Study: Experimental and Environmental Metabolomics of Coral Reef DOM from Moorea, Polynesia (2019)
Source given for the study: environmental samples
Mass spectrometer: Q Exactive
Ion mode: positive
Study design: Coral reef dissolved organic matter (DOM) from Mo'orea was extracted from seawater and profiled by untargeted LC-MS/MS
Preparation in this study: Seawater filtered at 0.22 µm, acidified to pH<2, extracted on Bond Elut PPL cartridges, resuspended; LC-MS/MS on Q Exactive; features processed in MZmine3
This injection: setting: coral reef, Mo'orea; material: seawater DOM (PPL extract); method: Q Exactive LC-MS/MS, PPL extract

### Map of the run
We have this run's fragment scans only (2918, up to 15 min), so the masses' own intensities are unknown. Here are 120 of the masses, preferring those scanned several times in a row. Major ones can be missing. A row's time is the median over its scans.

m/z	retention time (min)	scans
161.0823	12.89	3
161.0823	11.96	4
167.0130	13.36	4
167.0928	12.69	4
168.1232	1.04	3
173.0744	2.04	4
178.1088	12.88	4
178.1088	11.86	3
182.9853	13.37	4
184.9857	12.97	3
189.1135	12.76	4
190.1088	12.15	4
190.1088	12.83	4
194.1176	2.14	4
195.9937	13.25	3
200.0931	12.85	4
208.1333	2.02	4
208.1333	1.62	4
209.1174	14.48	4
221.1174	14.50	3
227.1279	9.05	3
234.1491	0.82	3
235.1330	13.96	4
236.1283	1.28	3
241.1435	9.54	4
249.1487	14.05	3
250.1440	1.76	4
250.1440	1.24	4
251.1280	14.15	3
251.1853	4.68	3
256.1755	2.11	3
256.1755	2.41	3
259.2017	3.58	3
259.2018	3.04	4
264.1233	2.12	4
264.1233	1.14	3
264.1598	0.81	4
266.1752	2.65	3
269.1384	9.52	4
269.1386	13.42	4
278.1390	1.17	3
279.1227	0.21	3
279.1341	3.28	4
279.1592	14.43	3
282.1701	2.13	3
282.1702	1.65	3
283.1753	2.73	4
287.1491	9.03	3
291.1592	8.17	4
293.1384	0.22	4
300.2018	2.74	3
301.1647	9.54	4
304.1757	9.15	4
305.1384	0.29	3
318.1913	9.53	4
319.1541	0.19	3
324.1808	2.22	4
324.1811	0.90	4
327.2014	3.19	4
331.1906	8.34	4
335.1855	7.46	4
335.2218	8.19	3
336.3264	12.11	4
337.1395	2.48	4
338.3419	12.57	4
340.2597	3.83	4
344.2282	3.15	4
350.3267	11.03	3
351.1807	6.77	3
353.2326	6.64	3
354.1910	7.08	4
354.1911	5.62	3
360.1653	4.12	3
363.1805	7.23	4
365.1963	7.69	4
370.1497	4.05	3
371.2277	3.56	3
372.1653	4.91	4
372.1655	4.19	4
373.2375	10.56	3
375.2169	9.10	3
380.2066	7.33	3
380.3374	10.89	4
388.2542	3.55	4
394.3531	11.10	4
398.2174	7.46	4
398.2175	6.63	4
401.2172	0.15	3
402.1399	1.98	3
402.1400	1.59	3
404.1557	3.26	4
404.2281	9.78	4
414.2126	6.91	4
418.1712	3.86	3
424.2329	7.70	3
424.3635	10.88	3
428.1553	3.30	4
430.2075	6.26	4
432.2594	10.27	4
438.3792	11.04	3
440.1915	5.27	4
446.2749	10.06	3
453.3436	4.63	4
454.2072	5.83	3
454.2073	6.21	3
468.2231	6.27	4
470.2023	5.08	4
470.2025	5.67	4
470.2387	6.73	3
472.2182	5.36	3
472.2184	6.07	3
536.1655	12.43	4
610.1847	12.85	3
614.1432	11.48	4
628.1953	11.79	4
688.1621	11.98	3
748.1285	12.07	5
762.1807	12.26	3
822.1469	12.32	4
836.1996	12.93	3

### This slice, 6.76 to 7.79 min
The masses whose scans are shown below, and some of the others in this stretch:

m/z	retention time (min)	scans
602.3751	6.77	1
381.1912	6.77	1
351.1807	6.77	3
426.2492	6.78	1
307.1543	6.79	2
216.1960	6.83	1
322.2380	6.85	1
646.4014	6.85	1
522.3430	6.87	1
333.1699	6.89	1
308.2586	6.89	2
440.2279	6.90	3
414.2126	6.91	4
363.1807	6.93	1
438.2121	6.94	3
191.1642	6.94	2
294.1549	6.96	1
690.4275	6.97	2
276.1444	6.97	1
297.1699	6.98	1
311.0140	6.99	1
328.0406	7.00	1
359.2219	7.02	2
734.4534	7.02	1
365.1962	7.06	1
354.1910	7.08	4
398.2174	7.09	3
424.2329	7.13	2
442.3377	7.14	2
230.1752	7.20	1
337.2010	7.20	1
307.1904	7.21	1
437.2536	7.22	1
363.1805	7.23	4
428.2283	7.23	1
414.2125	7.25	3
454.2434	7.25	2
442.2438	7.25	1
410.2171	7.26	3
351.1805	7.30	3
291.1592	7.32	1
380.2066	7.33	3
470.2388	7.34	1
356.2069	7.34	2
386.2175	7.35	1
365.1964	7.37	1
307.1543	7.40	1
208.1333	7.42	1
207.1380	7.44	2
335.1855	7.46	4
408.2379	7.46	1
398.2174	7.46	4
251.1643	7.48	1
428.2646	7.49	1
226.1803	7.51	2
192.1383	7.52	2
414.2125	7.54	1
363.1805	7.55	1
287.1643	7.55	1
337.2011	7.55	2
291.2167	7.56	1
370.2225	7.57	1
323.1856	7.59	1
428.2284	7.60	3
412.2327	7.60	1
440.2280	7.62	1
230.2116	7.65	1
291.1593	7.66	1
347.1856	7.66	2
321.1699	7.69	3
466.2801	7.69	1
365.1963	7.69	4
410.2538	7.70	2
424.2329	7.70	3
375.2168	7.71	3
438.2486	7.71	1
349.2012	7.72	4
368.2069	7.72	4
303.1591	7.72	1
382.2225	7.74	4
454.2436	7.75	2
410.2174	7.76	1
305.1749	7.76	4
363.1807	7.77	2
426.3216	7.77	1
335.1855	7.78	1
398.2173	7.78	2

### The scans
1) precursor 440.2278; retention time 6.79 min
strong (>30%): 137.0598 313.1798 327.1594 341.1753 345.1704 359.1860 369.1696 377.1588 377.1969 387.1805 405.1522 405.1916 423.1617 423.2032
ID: Likely formula C22H30O8 ([M+NH4]+, ion C22H34NO8+).

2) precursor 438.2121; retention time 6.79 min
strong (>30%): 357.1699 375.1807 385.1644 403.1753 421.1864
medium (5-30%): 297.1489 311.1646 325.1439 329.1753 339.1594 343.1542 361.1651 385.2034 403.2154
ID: Likely formula C22H28O8 ([M+NH4]+, ion C22H32NO8+).

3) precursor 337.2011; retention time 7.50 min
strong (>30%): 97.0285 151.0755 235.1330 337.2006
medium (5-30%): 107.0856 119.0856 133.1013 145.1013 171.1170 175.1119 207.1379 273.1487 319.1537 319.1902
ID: The ion is C19H29O5+.

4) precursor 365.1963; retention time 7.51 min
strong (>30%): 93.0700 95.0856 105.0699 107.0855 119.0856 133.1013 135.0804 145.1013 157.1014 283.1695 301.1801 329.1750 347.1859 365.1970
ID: Likely formula C20H28O6 ([M+H]+, ion C20H29O6+).

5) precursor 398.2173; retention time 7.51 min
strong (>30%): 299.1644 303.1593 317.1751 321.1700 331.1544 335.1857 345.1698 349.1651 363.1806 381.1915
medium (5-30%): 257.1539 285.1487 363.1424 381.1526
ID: Likely formula C20H28O7 ([M+NH4]+, ion C20H32NO7+).

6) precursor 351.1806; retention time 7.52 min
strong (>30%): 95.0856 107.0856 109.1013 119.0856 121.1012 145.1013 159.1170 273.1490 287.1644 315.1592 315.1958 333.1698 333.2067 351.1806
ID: The ion is C19H27O6+.

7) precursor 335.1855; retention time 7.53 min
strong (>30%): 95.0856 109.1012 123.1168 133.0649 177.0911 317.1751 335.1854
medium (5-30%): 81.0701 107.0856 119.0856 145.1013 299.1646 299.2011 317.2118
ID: The ion is C19H27O5+.

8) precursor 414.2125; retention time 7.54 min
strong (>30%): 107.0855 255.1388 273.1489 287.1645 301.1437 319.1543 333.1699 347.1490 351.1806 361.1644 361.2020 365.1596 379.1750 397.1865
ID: Likely formula C20H28O8 ([M+NH4]+, ion C20H32NO8+).

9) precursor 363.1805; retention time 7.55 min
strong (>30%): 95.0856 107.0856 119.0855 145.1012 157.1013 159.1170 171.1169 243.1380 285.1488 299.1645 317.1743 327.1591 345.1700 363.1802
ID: The ion is C20H27O6+.

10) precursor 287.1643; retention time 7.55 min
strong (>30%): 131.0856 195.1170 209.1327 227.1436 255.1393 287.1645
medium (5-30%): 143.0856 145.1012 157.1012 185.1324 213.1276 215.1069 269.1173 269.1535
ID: The ion is C18H23O3+.

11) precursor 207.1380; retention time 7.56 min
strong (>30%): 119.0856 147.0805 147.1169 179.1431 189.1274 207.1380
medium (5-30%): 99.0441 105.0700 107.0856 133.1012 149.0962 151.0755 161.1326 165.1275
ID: The ion is C13H19O2+.

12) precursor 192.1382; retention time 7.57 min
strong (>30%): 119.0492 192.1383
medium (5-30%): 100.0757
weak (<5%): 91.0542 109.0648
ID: [M+H]+ of C12H17NO: DEET, CCN(CC)C(=O)c1cccc(C)c1. Likely class: Benzene and substituted derivatives.
Candidates for C12H17NO [M+H]+, with the chance of each:
DEET, CCN(CC)C(=O)c1cccc(C)c1: 0.94
not listed: 0.06

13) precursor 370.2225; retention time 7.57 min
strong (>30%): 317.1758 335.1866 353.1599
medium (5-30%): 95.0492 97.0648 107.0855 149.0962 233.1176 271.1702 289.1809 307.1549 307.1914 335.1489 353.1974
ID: Likely formula C19H28O6 ([M+NH4]+, ion C19H32NO6+).

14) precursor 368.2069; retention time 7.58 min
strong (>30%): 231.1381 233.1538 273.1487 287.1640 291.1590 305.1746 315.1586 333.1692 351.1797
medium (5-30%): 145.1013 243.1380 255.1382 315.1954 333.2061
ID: Likely formula C19H26O6 ([M+NH4]+, ion C19H30NO6+).

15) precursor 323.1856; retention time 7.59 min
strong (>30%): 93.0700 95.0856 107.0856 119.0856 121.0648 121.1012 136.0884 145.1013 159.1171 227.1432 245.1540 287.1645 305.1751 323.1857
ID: Likely formula C18H26O5 ([M+H]+, ion C18H27O5+).

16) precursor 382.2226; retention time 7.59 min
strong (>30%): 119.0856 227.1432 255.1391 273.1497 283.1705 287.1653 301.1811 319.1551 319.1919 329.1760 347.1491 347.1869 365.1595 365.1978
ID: Likely formula C20H28O6 ([M+NH4]+, ion C20H32NO6+).

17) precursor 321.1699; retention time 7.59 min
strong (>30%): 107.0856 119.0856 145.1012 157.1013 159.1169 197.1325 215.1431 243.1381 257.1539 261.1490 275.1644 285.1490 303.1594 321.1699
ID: The ion is C18H25O5+.

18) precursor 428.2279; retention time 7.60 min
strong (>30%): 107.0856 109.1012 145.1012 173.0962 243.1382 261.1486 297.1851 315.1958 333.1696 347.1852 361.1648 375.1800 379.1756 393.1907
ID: Likely formula C21H30O8 ([M+NH4]+, ion C21H34NO8+).

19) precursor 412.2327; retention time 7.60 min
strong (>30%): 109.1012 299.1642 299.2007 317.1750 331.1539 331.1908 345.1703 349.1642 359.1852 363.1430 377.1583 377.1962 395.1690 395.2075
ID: Likely formula C21H30O7 ([M+NH4]+, ion C21H34NO7+).

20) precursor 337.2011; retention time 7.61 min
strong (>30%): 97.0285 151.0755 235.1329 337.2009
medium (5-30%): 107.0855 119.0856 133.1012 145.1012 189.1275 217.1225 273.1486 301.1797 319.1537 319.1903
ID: The ion is C19H29O5+.

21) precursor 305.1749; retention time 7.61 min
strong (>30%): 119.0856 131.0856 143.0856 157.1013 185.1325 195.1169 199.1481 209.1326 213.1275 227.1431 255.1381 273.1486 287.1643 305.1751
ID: The ion is C18H25O4+.

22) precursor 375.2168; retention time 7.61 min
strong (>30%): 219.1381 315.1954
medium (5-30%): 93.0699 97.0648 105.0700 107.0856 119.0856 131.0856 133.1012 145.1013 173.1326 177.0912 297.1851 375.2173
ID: The ion is C22H31O5+.

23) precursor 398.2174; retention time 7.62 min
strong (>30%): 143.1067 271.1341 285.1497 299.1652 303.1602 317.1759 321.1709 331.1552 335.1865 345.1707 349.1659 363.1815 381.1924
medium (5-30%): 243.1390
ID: Likely formula C20H28O7 ([M+NH4]+, ion C20H32NO7+).

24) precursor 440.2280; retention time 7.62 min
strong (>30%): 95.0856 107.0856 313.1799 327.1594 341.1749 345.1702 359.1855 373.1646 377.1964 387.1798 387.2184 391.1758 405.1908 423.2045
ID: Likely formula C22H30O8 ([M+NH4]+, ion C22H34NO8+).

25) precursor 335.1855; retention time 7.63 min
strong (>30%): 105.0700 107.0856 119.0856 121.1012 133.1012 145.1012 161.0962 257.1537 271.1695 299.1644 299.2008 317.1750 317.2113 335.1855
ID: The ion is C19H27O5+.

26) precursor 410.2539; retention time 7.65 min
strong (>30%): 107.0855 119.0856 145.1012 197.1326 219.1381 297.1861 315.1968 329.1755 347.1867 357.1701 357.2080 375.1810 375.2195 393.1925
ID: Likely formula C22H32O6 ([M+NH4]+, ion C22H36NO6+).

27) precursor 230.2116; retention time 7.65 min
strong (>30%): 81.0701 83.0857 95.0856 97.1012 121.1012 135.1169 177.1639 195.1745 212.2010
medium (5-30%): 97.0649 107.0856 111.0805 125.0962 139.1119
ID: The ion is C13H28NO2+. Likely class: Fatty Acyls.

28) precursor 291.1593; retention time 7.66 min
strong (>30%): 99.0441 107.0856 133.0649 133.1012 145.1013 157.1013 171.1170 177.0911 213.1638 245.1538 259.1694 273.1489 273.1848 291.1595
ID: The ion is C17H23O4+.

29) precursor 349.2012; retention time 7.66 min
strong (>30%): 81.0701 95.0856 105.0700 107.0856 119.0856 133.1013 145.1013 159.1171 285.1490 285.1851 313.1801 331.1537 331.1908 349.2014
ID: The ion is C20H29O5+.

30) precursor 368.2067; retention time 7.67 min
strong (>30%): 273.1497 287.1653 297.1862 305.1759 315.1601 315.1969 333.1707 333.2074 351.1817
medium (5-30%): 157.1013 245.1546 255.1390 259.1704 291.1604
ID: Likely formula C19H26O6 ([M+NH4]+, ion C19H30NO6+).

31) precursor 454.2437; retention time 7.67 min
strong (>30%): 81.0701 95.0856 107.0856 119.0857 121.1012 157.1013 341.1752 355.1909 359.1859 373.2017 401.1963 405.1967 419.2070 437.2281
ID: Likely formula C23H32O8 ([M+NH4]+, ion C23H36NO8+).

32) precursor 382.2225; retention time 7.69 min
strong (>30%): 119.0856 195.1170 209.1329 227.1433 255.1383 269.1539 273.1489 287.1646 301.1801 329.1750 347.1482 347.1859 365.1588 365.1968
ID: Likely formula C20H28O6 ([M+NH4]+, ion C20H32NO6+).

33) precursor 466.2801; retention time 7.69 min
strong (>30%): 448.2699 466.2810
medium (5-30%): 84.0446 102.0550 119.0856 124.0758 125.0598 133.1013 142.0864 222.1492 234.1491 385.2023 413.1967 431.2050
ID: The ion is C25H40NO7+.

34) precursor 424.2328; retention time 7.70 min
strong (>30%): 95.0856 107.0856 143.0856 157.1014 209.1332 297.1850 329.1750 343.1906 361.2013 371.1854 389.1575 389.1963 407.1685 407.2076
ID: Likely formula C22H30O7 ([M+NH4]+, ion C22H34NO7+).

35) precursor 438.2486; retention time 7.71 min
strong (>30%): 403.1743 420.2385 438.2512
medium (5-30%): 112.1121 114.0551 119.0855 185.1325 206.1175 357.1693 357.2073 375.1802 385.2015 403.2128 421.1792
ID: The ion is C23H36NO7+.

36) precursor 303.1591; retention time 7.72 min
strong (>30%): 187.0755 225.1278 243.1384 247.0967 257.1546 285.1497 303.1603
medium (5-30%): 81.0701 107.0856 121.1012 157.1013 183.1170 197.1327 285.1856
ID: The ion is C18H23O4+.

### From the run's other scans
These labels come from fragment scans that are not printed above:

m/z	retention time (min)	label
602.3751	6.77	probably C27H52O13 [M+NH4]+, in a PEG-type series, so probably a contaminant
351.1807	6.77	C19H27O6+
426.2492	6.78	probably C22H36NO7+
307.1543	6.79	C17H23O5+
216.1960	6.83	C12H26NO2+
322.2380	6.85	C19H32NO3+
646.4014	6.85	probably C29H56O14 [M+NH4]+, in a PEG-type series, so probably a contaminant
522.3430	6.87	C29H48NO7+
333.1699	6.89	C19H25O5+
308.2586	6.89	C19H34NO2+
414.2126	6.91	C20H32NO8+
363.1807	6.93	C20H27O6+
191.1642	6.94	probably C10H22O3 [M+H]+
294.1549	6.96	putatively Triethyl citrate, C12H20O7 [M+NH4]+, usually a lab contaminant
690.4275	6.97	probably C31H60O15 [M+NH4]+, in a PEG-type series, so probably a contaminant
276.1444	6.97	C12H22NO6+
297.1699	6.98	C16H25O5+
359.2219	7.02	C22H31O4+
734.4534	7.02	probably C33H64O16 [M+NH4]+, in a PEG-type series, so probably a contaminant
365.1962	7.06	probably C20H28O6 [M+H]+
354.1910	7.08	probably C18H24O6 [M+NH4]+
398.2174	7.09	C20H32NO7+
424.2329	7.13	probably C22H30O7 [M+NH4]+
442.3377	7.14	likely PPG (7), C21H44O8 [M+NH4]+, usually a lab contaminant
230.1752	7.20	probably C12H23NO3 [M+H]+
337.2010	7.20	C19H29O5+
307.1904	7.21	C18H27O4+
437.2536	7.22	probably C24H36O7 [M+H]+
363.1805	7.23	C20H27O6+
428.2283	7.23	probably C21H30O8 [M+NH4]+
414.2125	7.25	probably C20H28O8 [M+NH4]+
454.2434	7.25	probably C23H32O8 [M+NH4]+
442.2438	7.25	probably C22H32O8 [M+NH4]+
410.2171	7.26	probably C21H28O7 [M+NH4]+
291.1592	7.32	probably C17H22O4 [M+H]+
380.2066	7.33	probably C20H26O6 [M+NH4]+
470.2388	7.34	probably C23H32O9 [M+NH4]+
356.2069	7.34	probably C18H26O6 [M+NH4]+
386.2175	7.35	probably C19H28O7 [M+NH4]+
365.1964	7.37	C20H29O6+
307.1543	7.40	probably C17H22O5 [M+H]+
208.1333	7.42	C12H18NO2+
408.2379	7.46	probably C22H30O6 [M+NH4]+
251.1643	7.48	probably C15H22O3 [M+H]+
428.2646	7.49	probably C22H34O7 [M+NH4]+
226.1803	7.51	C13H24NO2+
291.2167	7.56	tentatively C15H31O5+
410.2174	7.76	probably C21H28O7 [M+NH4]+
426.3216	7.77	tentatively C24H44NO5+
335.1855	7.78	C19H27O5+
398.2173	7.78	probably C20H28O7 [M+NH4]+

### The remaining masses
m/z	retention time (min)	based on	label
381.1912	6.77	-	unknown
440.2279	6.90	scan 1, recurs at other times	probably C22H30O8 [M+NH4]+ (perhaps background, or a peak's tail)
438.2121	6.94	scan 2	probably C22H28O8 [M+NH4]+
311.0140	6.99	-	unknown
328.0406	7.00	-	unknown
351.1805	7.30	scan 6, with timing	probably [M+H-H2O]+ of the molecule that gives 386.2175 (C19H28O7)
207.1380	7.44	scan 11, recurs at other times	C13H19O2+ (perhaps background, or a peak's tail)
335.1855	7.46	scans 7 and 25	C19H27O5+
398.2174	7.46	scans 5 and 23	probably C20H28O7 [M+NH4]+
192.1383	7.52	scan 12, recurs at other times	DEET, C12H17NO [M+H]+ (perhaps background, or a peak's tail)
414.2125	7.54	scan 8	probably C20H28O8 [M+NH4]+
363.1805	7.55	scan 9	C20H27O6+
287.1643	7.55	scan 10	C18H23O3+
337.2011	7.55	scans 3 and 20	C19H29O5+
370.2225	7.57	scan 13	probably C19H28O6 [M+NH4]+
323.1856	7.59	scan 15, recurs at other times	probably C18H26O5 [M+H]+ (perhaps background, or a peak's tail)
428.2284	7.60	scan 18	probably C21H30O8 [M+NH4]+
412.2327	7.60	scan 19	probably C21H30O7 [M+NH4]+
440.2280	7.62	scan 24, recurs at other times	probably C22H30O8 [M+NH4]+ (perhaps background, or a peak's tail)
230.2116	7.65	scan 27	C13H28NO2+
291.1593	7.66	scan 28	C17H23O4+
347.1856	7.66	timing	probably [M+H-H2O]+ of the molecule that gives 365.1963 (C20H28O6)
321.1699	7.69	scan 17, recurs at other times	C18H25O5+ (perhaps background, or a peak's tail)
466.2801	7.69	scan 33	C25H40NO7+
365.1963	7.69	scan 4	probably C20H28O6 [M+H]+
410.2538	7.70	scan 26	probably C22H32O6 [M+NH4]+
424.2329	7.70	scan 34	probably C22H30O7 [M+NH4]+
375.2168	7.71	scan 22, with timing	probably [M+H-H2O]+ of the molecule that gives 410.2538 (C22H32O6)
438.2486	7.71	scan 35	C23H36NO7+
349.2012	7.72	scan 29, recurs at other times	C20H29O5+ (perhaps background, or a peak's tail)
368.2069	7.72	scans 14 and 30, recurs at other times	probably C19H26O6 [M+NH4]+ (perhaps background, or a peak's tail)
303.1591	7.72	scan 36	C18H23O4+
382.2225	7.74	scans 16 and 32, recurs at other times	probably C20H28O6 [M+NH4]+ (perhaps background, or a peak's tail)
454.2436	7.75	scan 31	probably C23H32O8 [M+NH4]+
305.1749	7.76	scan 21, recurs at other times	C18H25O4+ (perhaps background, or a peak's tail)
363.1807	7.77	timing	probably [M+H-H2O]+ of the molecule that gives 398.2173 (C20H28O7)

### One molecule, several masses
- At 7.35 min, 2 masses probably come from one molecule, C19H28O7: 386.2175 [M+NH4]+ and 351.1805 [M+H-H2O]+.
- At 7.69 min, 2 masses probably come from one molecule, C20H28O6: 365.1963 [M+H]+ and 347.1856 [M+H-H2O]+.
- At 7.70 min, 2 masses probably come from one molecule, C22H32O6: 410.2538 [M+NH4]+ and 375.2168 [M+H-H2O]+.
- At 7.78 min, 2 masses probably come from one molecule, C20H28O7: 398.2173 [M+NH4]+ and 363.1807 [M+H-H2O]+.